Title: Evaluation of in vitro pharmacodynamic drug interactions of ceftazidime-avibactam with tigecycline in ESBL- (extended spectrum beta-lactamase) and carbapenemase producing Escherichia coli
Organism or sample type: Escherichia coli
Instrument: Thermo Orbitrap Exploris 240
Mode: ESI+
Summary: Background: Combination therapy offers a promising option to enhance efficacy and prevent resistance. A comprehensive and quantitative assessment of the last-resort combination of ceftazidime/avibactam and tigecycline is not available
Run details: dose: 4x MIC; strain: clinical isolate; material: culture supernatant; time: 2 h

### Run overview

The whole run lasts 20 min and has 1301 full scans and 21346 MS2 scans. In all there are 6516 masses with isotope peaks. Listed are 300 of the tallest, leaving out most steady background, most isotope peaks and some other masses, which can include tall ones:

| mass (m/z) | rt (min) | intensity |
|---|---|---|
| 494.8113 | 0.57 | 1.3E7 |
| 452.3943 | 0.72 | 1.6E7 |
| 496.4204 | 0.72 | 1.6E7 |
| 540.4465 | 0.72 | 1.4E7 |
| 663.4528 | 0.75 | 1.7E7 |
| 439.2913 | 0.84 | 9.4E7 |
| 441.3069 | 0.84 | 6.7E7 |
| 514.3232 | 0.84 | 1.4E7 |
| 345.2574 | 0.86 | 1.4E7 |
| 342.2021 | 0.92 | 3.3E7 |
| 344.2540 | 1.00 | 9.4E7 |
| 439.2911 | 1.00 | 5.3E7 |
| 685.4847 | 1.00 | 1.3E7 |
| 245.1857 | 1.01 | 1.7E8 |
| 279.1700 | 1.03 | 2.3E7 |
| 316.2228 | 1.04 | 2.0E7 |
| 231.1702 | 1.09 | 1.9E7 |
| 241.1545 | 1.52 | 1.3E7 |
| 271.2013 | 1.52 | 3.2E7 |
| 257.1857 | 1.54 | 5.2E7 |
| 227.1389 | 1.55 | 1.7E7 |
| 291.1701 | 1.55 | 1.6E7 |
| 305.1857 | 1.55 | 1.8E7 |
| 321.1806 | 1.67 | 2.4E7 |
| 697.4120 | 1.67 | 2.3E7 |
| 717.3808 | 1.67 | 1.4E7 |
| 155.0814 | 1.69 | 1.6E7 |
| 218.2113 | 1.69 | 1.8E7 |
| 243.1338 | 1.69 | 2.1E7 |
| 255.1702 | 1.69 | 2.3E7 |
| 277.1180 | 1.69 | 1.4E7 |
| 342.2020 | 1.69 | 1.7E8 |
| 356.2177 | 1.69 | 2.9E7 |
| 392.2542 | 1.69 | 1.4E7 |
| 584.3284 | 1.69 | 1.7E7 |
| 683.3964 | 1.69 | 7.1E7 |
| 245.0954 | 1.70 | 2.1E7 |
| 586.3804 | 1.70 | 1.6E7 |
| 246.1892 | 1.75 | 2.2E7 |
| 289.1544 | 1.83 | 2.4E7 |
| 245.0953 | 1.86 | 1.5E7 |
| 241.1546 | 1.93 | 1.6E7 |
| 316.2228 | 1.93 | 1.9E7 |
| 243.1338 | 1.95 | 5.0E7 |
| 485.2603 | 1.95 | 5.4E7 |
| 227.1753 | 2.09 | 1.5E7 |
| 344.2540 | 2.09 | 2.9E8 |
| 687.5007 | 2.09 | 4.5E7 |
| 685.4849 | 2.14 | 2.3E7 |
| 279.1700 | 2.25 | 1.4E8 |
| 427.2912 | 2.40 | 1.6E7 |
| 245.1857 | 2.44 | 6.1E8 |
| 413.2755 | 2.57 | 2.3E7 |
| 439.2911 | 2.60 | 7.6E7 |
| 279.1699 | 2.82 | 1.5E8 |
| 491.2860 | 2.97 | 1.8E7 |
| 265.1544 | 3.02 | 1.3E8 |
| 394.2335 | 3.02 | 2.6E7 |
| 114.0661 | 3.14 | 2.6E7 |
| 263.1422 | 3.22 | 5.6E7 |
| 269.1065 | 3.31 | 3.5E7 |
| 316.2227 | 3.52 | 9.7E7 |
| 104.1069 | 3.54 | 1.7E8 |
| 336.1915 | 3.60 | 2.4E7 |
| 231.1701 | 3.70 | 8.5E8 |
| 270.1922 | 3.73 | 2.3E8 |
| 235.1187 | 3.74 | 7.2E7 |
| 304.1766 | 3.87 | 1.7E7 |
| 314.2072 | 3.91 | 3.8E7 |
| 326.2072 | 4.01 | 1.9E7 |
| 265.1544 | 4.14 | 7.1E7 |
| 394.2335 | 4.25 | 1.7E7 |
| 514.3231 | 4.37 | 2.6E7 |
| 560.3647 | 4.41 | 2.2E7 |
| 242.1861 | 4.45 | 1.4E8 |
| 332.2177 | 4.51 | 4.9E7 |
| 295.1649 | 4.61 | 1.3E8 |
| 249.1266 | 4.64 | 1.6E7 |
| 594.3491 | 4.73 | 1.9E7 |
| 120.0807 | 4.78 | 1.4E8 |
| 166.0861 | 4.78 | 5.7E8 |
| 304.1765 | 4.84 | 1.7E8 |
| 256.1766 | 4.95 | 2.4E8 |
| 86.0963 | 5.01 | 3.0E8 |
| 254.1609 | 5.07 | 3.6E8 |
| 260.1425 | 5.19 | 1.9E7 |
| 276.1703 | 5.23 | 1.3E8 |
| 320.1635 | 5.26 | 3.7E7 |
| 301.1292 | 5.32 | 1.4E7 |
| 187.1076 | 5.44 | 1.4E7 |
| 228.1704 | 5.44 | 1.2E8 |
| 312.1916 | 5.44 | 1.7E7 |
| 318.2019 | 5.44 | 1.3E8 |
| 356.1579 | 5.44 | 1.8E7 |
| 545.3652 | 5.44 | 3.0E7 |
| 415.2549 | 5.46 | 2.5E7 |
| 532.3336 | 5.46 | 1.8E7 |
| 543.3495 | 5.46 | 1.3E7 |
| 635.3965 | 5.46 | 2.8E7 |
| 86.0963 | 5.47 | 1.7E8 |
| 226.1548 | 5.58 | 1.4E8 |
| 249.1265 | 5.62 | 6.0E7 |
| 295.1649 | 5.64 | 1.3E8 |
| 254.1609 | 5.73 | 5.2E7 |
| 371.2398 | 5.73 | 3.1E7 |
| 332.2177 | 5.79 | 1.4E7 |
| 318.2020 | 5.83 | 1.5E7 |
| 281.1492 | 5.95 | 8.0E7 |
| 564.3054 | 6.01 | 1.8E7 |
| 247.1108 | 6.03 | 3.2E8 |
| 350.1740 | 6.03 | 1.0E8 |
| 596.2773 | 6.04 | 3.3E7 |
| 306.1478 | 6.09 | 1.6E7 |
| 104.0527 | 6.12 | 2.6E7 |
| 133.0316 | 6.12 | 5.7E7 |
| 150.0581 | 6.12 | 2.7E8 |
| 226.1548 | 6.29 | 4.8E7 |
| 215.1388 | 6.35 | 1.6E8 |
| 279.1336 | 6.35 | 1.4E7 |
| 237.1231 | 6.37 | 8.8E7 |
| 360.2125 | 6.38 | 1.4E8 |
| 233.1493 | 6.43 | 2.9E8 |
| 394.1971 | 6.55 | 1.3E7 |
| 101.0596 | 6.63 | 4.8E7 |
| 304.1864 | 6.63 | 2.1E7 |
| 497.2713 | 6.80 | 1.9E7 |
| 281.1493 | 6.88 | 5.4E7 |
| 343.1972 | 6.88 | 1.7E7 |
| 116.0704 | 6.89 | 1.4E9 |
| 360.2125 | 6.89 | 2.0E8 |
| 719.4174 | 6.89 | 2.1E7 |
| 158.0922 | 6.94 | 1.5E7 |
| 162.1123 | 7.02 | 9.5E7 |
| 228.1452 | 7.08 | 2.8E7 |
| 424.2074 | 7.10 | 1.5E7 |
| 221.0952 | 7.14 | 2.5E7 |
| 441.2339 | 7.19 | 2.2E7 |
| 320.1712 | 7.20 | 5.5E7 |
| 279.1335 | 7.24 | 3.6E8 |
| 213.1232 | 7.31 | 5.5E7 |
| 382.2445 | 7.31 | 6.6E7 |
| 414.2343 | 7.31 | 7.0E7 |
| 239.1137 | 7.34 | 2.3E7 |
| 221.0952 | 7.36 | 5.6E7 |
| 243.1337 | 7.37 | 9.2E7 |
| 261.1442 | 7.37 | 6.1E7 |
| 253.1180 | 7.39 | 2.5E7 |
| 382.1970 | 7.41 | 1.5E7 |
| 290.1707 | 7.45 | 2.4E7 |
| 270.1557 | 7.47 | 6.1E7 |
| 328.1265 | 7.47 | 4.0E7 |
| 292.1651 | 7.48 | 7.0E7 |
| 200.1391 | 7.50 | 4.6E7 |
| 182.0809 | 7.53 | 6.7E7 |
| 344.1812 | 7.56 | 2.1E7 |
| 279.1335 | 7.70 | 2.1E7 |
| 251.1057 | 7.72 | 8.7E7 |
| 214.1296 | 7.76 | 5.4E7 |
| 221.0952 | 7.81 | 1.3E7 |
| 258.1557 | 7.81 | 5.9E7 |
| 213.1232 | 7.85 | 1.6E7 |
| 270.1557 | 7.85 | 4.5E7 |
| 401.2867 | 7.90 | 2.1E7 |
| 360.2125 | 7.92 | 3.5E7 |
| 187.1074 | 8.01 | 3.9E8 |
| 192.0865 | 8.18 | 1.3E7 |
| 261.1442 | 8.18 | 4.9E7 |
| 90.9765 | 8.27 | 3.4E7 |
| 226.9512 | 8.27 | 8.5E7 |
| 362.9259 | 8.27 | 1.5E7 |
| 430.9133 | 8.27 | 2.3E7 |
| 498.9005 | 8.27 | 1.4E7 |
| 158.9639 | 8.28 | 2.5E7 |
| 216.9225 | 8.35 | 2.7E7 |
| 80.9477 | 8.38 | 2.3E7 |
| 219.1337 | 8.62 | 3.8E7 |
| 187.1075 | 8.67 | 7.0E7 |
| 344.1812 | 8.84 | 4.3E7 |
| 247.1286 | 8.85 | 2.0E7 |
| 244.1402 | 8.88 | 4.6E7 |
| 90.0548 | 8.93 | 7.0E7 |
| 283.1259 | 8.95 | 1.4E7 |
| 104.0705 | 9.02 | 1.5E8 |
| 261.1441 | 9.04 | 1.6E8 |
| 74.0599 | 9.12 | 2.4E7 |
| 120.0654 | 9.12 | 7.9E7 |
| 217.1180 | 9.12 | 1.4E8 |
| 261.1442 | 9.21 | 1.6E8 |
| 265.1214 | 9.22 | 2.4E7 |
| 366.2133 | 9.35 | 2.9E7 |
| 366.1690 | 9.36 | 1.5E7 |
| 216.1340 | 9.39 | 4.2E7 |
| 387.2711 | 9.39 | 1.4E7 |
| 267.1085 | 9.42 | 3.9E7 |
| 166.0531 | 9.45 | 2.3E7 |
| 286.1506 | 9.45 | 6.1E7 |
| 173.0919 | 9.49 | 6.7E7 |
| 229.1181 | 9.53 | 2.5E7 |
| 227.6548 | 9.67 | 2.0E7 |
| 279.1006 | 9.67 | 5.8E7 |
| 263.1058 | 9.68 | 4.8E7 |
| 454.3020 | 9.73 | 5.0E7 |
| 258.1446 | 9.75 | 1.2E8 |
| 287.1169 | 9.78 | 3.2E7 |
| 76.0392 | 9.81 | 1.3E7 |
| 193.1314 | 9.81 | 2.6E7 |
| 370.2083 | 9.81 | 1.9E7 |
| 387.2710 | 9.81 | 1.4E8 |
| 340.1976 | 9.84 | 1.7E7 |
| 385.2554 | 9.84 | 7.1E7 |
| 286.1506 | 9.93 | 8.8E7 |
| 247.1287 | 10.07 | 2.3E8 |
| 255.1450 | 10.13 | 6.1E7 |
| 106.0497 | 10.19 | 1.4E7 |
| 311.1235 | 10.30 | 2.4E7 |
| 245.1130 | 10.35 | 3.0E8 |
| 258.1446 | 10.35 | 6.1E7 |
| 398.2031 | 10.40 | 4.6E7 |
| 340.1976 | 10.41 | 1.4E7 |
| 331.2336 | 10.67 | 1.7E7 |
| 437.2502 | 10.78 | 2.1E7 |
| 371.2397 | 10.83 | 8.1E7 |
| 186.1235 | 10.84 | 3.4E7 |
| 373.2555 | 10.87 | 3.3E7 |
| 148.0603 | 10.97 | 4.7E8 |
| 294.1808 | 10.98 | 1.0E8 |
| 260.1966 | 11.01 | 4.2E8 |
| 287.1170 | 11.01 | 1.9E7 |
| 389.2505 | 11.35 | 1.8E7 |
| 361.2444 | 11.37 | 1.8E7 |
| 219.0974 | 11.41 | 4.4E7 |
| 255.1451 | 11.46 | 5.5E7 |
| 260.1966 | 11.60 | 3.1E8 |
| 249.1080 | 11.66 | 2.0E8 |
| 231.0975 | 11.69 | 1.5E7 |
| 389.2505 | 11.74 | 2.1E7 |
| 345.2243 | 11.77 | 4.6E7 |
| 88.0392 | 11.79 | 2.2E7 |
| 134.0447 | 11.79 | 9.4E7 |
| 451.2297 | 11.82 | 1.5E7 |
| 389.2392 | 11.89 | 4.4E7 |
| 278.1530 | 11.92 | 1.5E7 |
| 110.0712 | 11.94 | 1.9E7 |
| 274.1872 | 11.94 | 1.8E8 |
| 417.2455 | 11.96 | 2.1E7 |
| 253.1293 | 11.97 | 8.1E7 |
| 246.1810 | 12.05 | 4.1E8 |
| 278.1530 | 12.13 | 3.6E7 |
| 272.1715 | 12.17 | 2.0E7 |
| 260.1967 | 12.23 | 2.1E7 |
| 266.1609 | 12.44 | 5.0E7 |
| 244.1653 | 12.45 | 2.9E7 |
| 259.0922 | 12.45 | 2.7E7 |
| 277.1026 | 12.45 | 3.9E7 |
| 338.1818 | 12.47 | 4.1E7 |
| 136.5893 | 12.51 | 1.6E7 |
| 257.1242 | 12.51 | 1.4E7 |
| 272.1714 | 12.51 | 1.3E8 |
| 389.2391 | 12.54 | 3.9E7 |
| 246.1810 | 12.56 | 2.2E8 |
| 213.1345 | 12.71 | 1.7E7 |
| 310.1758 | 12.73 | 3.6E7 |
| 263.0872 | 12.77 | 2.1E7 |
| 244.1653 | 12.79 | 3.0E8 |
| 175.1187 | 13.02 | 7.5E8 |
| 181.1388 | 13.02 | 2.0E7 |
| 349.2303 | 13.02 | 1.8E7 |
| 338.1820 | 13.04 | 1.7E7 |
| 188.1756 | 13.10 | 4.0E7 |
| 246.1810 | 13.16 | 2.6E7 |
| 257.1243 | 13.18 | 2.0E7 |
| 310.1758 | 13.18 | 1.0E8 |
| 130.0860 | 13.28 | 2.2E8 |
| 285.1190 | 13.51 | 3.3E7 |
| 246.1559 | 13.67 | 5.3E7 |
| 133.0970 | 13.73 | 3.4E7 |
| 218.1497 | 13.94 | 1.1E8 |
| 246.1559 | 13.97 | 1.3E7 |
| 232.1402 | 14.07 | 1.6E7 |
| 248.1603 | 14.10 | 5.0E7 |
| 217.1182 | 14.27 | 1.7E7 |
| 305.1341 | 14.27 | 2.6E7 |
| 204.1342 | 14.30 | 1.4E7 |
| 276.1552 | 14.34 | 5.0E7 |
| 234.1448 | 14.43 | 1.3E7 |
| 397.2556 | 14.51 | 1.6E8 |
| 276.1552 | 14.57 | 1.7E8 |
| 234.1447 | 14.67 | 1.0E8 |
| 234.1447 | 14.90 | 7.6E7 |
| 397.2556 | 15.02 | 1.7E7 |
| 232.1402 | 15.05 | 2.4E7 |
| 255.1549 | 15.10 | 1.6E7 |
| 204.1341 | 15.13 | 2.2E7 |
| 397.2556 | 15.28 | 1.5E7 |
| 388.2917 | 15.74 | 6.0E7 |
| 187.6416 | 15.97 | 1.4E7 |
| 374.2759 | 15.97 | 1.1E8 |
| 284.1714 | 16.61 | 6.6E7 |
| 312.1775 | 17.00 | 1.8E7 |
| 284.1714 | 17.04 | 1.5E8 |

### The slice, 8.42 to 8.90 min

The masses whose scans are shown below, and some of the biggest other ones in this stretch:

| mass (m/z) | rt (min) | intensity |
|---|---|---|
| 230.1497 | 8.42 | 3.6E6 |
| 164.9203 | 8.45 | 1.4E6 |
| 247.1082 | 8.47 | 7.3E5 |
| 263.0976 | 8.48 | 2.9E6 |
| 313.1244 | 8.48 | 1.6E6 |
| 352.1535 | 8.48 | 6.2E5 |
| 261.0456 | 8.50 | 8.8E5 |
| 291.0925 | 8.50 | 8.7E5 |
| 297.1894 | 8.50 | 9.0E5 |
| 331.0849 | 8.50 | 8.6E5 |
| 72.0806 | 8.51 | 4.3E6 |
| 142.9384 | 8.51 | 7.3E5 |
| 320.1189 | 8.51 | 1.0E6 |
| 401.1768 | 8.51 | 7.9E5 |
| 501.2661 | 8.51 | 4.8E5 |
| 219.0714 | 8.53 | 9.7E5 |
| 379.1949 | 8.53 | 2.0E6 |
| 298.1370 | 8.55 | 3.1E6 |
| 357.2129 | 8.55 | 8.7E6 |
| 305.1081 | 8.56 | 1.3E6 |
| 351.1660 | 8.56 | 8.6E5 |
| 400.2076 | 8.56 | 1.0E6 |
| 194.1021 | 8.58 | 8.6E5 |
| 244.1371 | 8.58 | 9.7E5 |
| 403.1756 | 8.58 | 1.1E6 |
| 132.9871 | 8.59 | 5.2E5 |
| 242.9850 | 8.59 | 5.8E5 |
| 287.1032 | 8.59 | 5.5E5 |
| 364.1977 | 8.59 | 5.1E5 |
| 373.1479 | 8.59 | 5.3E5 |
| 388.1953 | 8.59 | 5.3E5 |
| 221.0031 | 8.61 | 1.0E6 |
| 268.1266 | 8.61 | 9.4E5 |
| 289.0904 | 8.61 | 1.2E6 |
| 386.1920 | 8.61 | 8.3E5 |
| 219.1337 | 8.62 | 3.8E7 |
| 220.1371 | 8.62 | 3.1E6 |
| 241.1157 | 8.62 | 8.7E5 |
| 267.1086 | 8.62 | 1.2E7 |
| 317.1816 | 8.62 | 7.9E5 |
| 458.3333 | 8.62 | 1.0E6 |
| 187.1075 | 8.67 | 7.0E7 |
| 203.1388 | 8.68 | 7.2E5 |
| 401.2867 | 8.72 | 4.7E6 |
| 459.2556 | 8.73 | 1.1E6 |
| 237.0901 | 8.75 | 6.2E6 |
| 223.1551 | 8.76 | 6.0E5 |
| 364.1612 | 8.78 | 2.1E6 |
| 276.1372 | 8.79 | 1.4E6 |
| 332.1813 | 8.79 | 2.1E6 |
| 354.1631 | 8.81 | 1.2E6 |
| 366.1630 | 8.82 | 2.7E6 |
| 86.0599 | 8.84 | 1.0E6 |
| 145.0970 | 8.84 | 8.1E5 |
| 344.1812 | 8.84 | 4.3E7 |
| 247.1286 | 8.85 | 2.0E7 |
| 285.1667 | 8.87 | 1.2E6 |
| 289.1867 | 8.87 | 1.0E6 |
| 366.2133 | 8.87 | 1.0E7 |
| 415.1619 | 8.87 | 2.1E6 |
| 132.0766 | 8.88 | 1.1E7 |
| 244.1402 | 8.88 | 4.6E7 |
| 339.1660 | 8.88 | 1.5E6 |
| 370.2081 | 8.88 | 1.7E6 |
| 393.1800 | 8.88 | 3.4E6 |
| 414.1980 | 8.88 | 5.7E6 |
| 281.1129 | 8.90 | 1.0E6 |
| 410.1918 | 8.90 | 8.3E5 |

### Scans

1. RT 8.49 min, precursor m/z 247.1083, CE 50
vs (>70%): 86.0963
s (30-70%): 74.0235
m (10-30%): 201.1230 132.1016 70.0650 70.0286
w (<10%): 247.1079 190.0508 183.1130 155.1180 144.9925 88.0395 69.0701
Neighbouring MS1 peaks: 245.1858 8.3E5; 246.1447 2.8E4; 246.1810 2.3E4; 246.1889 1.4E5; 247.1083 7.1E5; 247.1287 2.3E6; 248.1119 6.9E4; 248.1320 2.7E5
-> Ion C8H20N2NaO3S+, likely [M+Na]+ of C8H20N2O3S; structure open. (p = 0.84) Class: Organic sulfonic acids and derivatives. A better scan would help confirm this. The spectrum may be mixed.
Chance of each structure for C8H20N2O3S [M+Na]+: 3-[3-aminopropyl(dimethyl)azaniumyl]propane-1-sulfonate, C[N+](C)(CCCN)CCCS(=O)(=O)[O-] 26%; none of these 74%

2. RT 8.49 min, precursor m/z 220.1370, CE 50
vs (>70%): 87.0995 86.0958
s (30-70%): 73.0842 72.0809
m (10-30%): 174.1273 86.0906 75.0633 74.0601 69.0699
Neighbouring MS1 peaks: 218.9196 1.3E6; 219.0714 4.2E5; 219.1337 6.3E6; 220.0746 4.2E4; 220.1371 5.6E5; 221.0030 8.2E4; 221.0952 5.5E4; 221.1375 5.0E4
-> Composition C9H19N2O4+; not identified further. What was isolated is the M+1 isotope of that ion.

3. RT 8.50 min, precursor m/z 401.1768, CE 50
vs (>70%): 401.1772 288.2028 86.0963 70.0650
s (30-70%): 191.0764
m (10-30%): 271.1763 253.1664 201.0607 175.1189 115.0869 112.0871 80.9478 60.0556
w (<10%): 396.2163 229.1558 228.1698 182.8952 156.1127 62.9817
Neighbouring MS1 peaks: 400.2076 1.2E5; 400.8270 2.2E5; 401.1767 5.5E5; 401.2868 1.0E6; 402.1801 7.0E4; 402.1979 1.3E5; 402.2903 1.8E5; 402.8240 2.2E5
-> Fragments with one fitting formula: 156.1127 C7H14N3O+, 115.0869 C5H11N2O+, 112.0871 C5H10N3+, 86.0963 C5H12N+, 70.0650 C4H8N+. Possible markers: 86.0963 (leucine or isoleucine immonium), 70.0650 (proline immonium). Formula: undetermined. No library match. The spectrum may be mixed.

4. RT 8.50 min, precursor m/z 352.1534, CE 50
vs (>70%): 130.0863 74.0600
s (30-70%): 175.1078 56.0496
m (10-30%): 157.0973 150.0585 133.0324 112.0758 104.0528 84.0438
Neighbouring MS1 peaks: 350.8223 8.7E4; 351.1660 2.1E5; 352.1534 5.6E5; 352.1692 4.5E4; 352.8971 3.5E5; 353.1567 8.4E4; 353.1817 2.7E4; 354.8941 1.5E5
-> Peaks explained: 130.0863 C6H12NO2+, 74.0600 C3H8NO+, 56.0496 C3H6N+. Tentatively Thr-Thr-Met, CSCCC(NC(=O)C(NC(=O)C(N)C(C)O)C(C)O)C(=O)O or a related isomer (C13H25N3O6S, [M+H]+). (p = 0.52).
Chance of each structure for C13H25N3O6S [M+H]+: Thr-Thr-Met, CSCCC(NC(=O)C(NC(=O)C(N)C(C)O)C(C)O)C(=O)O 32%; none of these 68%

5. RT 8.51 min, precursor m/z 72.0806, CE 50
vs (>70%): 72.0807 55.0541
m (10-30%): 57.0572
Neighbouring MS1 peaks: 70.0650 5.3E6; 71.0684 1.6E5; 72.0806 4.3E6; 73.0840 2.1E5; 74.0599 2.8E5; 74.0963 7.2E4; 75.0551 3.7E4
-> Losses from the precursor: NH3 to 55.0541. Composition C4H10N+; not identified further. Possibly formed in the source. (p = 1.00)

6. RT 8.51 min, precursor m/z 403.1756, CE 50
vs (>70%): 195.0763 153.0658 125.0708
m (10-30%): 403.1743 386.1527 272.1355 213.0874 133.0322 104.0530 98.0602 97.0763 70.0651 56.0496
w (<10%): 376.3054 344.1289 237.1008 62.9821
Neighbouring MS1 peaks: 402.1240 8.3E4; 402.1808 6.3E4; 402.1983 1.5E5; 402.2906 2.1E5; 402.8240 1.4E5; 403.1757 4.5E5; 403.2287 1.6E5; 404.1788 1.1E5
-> Candidate ion formulas, none certain: C23H23N4O3+, score 0.51; C15H27N6O5S+, score 0.48. The first would be C23H22N4O3 as [M+H]+. If C23H23N4O3+: fragment formulas: 195.0763 C9H11N2O3+, 153.0658 C7H9N2O2+, 125.0708 C6H9N2O+. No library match.

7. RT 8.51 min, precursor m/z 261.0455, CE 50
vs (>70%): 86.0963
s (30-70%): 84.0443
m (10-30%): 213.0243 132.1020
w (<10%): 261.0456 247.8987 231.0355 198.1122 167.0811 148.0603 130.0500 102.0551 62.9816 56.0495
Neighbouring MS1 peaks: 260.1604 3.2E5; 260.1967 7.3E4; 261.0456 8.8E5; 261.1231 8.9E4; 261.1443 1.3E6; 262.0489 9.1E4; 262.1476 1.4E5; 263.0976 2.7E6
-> Candidate ion formulas, none certain: C9H14N2O3PS+, score 0.78. The first would be C9H13N2O3PS as [M+H]+. If C9H14N2O3PS+: peaks explained: 86.0963 C5H12N+, 56.0495 C3H6N+. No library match. The spectrum may be mixed.

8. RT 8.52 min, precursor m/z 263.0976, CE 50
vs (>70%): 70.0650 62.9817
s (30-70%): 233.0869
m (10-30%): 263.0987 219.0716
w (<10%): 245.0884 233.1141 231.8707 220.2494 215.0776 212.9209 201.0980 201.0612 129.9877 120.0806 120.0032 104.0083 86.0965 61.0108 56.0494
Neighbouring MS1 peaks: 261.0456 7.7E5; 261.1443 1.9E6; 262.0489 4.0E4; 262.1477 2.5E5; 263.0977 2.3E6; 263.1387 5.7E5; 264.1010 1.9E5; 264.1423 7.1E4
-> Losses from the precursor: CH2O to 233.0869. Fragments with one fitting formula: 70.0650 C4H8N+, 56.0494 C3H6N+. Possible markers: 70.0650 (proline immonium). Formula: undetermined. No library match.

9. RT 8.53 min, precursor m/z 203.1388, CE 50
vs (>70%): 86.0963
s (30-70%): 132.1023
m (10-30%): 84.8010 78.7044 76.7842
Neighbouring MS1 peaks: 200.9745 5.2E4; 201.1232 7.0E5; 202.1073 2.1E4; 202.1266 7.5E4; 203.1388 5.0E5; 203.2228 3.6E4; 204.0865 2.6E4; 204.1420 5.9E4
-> Peaks explained: 132.1023 C6H14NO2+, 86.0963 C5H12N+. Ion C9H19N2O3+, likely [M+H]+ of C9H18N2O3; structure open. (p = 0.98). Class: Carboxylic acids and derivatives.
Chance of each structure for C9H18N2O3 [M+H]+: Ala-Leu, CC(C)CC(NC(=O)C(C)N)C(=O)O 27%; Ala-Ile, CCC(C)C(NC(=O)C(C)N)C(=O)O 10%; none of these 63%

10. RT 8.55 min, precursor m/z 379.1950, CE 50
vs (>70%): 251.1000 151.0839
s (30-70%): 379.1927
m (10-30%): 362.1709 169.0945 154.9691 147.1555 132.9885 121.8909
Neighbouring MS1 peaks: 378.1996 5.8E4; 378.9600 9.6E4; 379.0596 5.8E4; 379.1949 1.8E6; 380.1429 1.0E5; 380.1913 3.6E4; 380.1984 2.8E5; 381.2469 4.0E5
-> Fragments: 251.1000 C10H16N2NaO4+, 169.0945 C6H14N2NaO2+, 151.0839 C6H12N2NaO+. Best ion formula, uncertain: C16H28N4NaO5+. (p = 0.54).
Chance of each structure for C16H28N4O5 [M+Na]+: PyroGlu-Val-Lys, CC(C)C(NC(=O)C1CCC(=O)N1)C(=O)NC(CCCCN)C(=O)O 21%; none of these 79%

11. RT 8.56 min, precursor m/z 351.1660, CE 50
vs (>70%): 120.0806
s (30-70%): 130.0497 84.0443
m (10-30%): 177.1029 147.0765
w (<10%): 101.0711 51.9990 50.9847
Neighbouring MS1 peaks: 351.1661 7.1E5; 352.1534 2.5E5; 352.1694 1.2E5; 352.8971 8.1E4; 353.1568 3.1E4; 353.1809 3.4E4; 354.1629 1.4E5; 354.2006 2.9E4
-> Fragments: 130.0497 C5H8NO3+, 120.0806 C8H10N+. [M+H]+ of C16H22N4O5; probably Gly-Phe-Gln, NCC(=O)NC(Cc1ccccc1)C(=O)NC(CCC(N)=O)C(=O)O or a near isomer. (p = 0.74) Class: Carboxylic acids and derivatives.

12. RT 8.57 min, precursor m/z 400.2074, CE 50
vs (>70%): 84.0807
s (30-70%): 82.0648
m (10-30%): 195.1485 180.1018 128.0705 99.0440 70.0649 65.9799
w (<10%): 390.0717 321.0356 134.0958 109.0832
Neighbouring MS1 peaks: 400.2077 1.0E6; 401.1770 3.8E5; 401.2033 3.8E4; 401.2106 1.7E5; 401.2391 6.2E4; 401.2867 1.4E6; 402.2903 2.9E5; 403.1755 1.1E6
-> Candidate ion formulas, none certain: C18H30N3O7+, score 0.84. The first would be C18H29N3O7 as [M+H]+. If C18H30N3O7+: assigned ions: 84.0807 C5H10N+, 82.0648 C5H8N+. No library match.

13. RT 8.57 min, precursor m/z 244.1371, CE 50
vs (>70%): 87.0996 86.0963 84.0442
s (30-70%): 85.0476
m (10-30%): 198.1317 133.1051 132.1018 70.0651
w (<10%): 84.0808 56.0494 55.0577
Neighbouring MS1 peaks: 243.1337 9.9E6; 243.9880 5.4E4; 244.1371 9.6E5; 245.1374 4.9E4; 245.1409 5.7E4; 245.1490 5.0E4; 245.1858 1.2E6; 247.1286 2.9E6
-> Losses from the precursor: CH2O2 to 198.1317. Ion C11H19N2O4+, likely [M+H]+ of C11H18N2O4; structure open. What was isolated is the M+1 isotope of that ion. (p = 0.75)

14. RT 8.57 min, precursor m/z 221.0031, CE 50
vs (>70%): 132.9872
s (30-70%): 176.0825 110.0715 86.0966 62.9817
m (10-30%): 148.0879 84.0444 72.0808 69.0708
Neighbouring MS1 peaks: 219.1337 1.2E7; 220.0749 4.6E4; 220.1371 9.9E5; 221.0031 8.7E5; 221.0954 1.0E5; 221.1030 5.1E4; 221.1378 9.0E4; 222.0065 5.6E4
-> Formula: undetermined. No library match.

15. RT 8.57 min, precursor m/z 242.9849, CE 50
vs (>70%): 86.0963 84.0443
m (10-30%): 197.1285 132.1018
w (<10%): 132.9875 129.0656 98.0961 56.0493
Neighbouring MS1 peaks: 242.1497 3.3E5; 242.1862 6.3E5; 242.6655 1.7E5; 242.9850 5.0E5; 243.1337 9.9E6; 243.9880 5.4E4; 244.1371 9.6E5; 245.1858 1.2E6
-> Formula: undetermined. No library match. The spectrum may be mixed.

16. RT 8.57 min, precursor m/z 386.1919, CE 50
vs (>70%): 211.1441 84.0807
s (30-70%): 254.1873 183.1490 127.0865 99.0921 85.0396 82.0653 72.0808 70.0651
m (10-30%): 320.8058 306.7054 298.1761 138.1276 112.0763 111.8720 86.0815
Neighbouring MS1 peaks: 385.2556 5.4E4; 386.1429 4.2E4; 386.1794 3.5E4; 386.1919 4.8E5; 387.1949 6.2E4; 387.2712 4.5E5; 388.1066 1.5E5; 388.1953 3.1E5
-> Best ion formula, uncertain: C17H28N3O7+. (p = 0.83)

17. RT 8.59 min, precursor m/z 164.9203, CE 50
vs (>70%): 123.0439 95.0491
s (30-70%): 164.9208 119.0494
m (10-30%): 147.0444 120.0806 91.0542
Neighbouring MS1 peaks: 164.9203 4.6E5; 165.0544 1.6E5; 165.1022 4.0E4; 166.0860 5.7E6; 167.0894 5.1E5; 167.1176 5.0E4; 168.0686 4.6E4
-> Formula: undetermined. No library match.

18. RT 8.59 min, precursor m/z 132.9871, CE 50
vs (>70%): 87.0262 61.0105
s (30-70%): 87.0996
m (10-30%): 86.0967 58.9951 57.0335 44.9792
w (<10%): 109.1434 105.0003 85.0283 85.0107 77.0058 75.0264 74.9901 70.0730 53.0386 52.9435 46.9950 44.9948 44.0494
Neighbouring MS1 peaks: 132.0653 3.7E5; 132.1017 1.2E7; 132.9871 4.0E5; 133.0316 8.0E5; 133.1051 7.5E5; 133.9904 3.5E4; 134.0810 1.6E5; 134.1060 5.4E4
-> Probably not a sample metabolite as such: aluminium adduct ion, AlC3H5NOCl+. (p = 0.56) The spectrum may be mixed.

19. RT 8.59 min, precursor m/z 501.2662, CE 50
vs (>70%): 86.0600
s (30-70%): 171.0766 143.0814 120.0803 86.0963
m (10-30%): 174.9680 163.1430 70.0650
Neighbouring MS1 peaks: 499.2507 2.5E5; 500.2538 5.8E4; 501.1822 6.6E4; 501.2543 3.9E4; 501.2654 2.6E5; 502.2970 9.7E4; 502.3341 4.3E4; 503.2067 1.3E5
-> Fragments with one fitting formula: 171.0766 C7H11N2O3+, 143.0814 C6H11N2O2+, 120.0803 C8H10N+, 86.0963 C5H12N+, 86.0600 C4H8NO+. Possible markers: 120.0803 (phenylalanine immonium), 86.0963 (leucine or isoleucine immonium). Candidate ion formulas, none certain: C21H37N6O8+, score 0.11. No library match.

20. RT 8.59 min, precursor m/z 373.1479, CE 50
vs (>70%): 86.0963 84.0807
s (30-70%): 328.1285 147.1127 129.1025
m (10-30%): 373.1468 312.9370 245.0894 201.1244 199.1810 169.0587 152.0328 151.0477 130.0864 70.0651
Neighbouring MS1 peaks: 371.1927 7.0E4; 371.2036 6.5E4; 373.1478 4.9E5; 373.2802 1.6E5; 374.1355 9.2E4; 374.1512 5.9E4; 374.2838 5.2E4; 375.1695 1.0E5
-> Elutes with scan 11, and together they fit one molecule, C16H22N4O5, as [M+H]+ there and [M+Na]+ here. So this ion is probably C16H22N4NaO5+.

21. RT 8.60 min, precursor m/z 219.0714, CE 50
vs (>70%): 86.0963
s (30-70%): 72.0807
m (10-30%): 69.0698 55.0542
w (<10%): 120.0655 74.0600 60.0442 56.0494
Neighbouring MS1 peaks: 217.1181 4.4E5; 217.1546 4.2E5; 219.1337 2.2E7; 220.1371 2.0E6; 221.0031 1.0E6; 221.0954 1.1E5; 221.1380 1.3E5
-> Formula: undetermined. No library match. The spectrum may be mixed.

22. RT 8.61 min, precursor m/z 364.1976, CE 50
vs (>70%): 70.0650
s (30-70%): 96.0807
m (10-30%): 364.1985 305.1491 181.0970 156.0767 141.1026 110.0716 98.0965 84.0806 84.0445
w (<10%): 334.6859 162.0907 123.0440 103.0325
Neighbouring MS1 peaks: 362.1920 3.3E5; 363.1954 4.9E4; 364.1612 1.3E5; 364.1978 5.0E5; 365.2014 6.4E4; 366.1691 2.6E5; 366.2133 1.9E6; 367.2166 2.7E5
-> Candidate ion formulas, none certain: C17H26N5O4+, score 0.87. The first would be C17H25N5O4 as [M+H]+. If C17H26N5O4+: assigned ions: 110.0716 C5H8N3+, 96.0807 C6H10N+, 70.0650 C4H8N+. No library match.

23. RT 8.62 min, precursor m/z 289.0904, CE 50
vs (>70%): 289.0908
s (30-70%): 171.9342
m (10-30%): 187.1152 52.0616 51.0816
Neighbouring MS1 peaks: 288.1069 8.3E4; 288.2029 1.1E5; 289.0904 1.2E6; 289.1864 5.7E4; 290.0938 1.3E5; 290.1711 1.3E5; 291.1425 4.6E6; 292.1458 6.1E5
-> Composition C11H14N4NaO4+; not identified further. This ion alone may not settle the call. Much of the strong signal is not assigned to this ion.

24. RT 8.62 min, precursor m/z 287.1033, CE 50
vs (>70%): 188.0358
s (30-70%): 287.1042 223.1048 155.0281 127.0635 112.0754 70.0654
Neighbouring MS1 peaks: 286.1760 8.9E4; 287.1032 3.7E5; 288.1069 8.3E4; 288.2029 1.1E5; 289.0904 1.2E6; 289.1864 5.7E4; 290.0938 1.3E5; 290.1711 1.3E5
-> Ion C10H20N2NaO4S+, likely [M+Na]+ of C10H20N2O4S; structure open. (p = 0.79). Class: Carboxylic acids and derivatives. A better scan would help confirm this.
Chance of each structure for C10H20N2O4S [M+Na]+: CC(C)C(N)C(=O)NC(CC[S+](C)[O-])C(=O)O 22%; CC(C)C(NC(=O)C(N)CCS(C)=O)C(=O)O (in silico) 5%; none of these 73%

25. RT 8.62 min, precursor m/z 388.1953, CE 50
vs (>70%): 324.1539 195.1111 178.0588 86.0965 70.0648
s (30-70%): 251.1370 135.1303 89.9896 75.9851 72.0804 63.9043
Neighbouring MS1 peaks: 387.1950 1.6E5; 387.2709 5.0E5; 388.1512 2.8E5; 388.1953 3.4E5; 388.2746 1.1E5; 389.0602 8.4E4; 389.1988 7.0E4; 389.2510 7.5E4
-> Fragment formulas: 178.0588 C6H9N3NaO2+, 86.0965 C5H12N+, 72.0804 C4H10N+, 70.0648 C4H8N+. Ion C17H27N5NaO4+, likely [M+Na]+ of C17H27N5O4; structure open. (p = 0.91) The spectrum may be mixed.
Chance of each structure for C17H27N5O4 [M+Na]+: CCC(C)C(N)C(=O)NC(Cc1cnc[nH]1)C(=O)N1CCCC1C(=O)O 15%; CC(C)CC(N)C(=O)NC(Cc1cnc[nH]1)C(=O)N1CCCC1C(=O)O 6%; none of these 79%

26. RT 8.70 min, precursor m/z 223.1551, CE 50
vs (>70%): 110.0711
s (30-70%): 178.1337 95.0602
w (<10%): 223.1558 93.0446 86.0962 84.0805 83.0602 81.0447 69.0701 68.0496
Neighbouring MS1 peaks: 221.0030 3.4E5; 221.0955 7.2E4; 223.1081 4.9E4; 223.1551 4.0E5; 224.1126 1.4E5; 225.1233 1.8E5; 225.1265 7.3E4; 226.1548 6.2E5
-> Fragment formulas: 178.1337 C10H16N3+, 110.0711 C5H8N3+, 95.0602 C5H7N2+, 83.0602 C4H7N2+. Composition C11H19N4O+; not identified further. (p = 1.00) Class: Carboxylic acids and derivatives.

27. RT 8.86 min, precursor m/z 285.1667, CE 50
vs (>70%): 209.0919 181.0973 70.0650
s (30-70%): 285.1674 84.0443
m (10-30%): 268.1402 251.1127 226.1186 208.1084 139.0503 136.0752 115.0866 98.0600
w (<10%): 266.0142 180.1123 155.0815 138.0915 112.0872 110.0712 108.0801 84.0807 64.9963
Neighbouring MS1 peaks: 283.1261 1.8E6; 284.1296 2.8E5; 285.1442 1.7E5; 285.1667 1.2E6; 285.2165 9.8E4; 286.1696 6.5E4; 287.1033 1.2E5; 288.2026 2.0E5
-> Fragments: 181.0973 C9H13N2O2+, 70.0650 C4H8N+. Ion C11H21N6O3+, likely [M+H]+ of C11H20N6O3; structure open. (p = 0.86). Class: Carboxylic acids and derivatives.
Chance of each structure for C11H20N6O3 [M+H]+: N=C(N)NCCCC1NC(=O)C(CCC(N)=O)NC1=O (in silico) 14%; none of these 86%

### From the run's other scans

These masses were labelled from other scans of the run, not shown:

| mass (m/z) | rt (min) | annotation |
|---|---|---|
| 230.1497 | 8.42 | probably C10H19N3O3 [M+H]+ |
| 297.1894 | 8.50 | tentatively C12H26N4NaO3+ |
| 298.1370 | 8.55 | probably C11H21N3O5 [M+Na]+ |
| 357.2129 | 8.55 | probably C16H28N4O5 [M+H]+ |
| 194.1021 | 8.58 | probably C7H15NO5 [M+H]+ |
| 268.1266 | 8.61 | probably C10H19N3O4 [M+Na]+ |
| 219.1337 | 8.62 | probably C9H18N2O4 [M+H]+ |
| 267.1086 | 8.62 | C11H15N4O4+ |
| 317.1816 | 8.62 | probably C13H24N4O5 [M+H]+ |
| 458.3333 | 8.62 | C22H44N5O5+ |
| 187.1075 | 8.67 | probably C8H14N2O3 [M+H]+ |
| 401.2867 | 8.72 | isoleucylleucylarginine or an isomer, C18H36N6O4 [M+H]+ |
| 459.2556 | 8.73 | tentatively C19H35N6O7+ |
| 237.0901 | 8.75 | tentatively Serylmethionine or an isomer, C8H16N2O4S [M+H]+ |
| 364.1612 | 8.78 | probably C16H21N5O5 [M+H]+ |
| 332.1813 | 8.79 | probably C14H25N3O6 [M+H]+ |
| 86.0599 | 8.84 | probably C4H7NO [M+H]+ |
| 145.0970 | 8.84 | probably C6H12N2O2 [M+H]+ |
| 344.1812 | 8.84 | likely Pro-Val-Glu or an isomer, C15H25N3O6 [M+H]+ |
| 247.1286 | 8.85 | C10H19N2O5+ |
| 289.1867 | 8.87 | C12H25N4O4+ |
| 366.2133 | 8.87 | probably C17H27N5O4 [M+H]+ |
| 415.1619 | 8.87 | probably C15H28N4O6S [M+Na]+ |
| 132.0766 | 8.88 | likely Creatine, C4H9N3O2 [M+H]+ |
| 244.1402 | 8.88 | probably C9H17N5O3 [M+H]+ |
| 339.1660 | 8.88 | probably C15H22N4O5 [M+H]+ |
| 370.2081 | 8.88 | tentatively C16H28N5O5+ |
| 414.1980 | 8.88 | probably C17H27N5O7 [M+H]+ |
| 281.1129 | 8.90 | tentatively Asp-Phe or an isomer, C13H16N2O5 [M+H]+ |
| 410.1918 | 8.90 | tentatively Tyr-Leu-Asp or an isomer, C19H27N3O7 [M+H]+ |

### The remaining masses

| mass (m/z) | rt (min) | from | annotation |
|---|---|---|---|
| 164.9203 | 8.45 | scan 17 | unassigned |
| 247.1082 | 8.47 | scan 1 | probably C8H20N2O3S [M+Na]+ (the spectrum may be mixed) |
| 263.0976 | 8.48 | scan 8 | unassigned |
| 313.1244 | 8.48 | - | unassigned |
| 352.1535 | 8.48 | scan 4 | tentatively Thr-Thr-Met or an isomer, C13H25N3O6S [M+H]+ |
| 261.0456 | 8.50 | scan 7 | unassigned |
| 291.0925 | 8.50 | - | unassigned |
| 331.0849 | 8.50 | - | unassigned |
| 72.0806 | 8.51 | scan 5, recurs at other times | C4H10N+ (perhaps background, or a peak's tail) |
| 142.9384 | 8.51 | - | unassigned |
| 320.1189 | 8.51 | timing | probably [M+2Na-H]+ of the molecule that gives 298.1370 (C11H21N3O5) |
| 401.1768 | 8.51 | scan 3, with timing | probably [M+2Na-H]+ of the molecule that gives 357.2129 (C16H28N4O5) |
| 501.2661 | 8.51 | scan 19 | unassigned |
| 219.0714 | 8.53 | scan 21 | unassigned |
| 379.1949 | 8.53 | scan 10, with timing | probably [M+Na]+ of the molecule that gives 357.2129 (C16H28N4O5) |
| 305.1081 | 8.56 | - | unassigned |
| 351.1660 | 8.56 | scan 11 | likely Gly-Phe-Gln or an isomer, C16H22N4O5 [M+H]+ |
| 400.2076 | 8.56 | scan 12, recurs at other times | unassigned (perhaps background, or a peak's tail) |
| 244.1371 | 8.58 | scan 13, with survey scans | probably an isotope peak of 243.1337 |
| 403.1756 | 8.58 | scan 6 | unassigned |
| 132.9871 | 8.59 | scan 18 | probably an aluminium adduct ion |
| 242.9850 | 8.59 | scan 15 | unassigned |
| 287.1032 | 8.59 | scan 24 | probably C10H20N2O4S [M+Na]+ |
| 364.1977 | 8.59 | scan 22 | unassigned |
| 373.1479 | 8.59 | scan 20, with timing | probably [M+Na]+ of the molecule that gives 351.1660 (likely Gly-Phe-Gln or an isomer) |
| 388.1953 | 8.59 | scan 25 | probably C17H27N5O4 [M+Na]+ (the spectrum may be mixed) |
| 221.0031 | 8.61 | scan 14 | unassigned |
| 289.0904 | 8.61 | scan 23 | probably C11H14N4NaO4+ (the spectrum may be mixed) |
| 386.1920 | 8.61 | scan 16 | tentatively C17H28N3O7+ |
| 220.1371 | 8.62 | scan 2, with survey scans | probably an isotope peak of 219.1337 |
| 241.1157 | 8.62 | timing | probably [M+Na]+ of the molecule that gives 219.1337 (C9H18N2O4) |
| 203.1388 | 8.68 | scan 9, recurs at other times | probably C9H18N2O3 [M+H]+ (perhaps background, or a peak's tail) |
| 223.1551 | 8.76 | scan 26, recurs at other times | C11H19N4O+ (perhaps background, or a peak's tail) |
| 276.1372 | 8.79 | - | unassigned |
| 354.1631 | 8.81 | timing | probably [M+Na]+ of the molecule that gives 332.1813 (C14H25N3O6) |
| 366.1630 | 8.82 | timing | probably [M+Na]+ of the molecule that gives 344.1812 (likely Pro-Val-Glu or an isomer) |
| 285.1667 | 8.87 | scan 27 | probably C11H20N6O3 [M+H]+ |
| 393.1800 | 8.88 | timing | probably [M+H]+ of the molecule that gives 415.1619 (C15H28N4O6S) |

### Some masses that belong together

- At 8.55 min, 3 masses probably come from one molecule, C16H28N4O5: 357.2129 [M+H]+, 379.1949 [M+Na]+ and 401.1768 [M+2Na-H]+.
- At 8.55 min, 2 masses probably come from one molecule, C11H21N3O5: 298.1370 [M+Na]+ and 320.1189 [M+2Na-H]+.
- At 8.56 min, 2 masses probably come from one molecule, likely Gly-Phe-Gln or an isomer (C16H22N4O5): 351.1660 [M+H]+ and 373.1479 [M+Na]+.
- At 8.62 min, 2 masses probably come from one molecule, C9H18N2O4: 219.1337 [M+H]+ and 241.1157 [M+Na]+.
- At 8.79 min, 2 masses probably come from one molecule, C14H25N3O6: 332.1813 [M+H]+ and 354.1631 [M+Na]+.
- At 8.84 min, 2 masses probably come from one molecule, likely Pro-Val-Glu or an isomer (C15H25N3O6): 344.1812 [M+H]+ and 366.1630 [M+Na]+.
- At 8.87 min, 2 masses probably come from one molecule, C15H28N4O6S: 415.1619 [M+Na]+ and 393.1800 [M+H]+.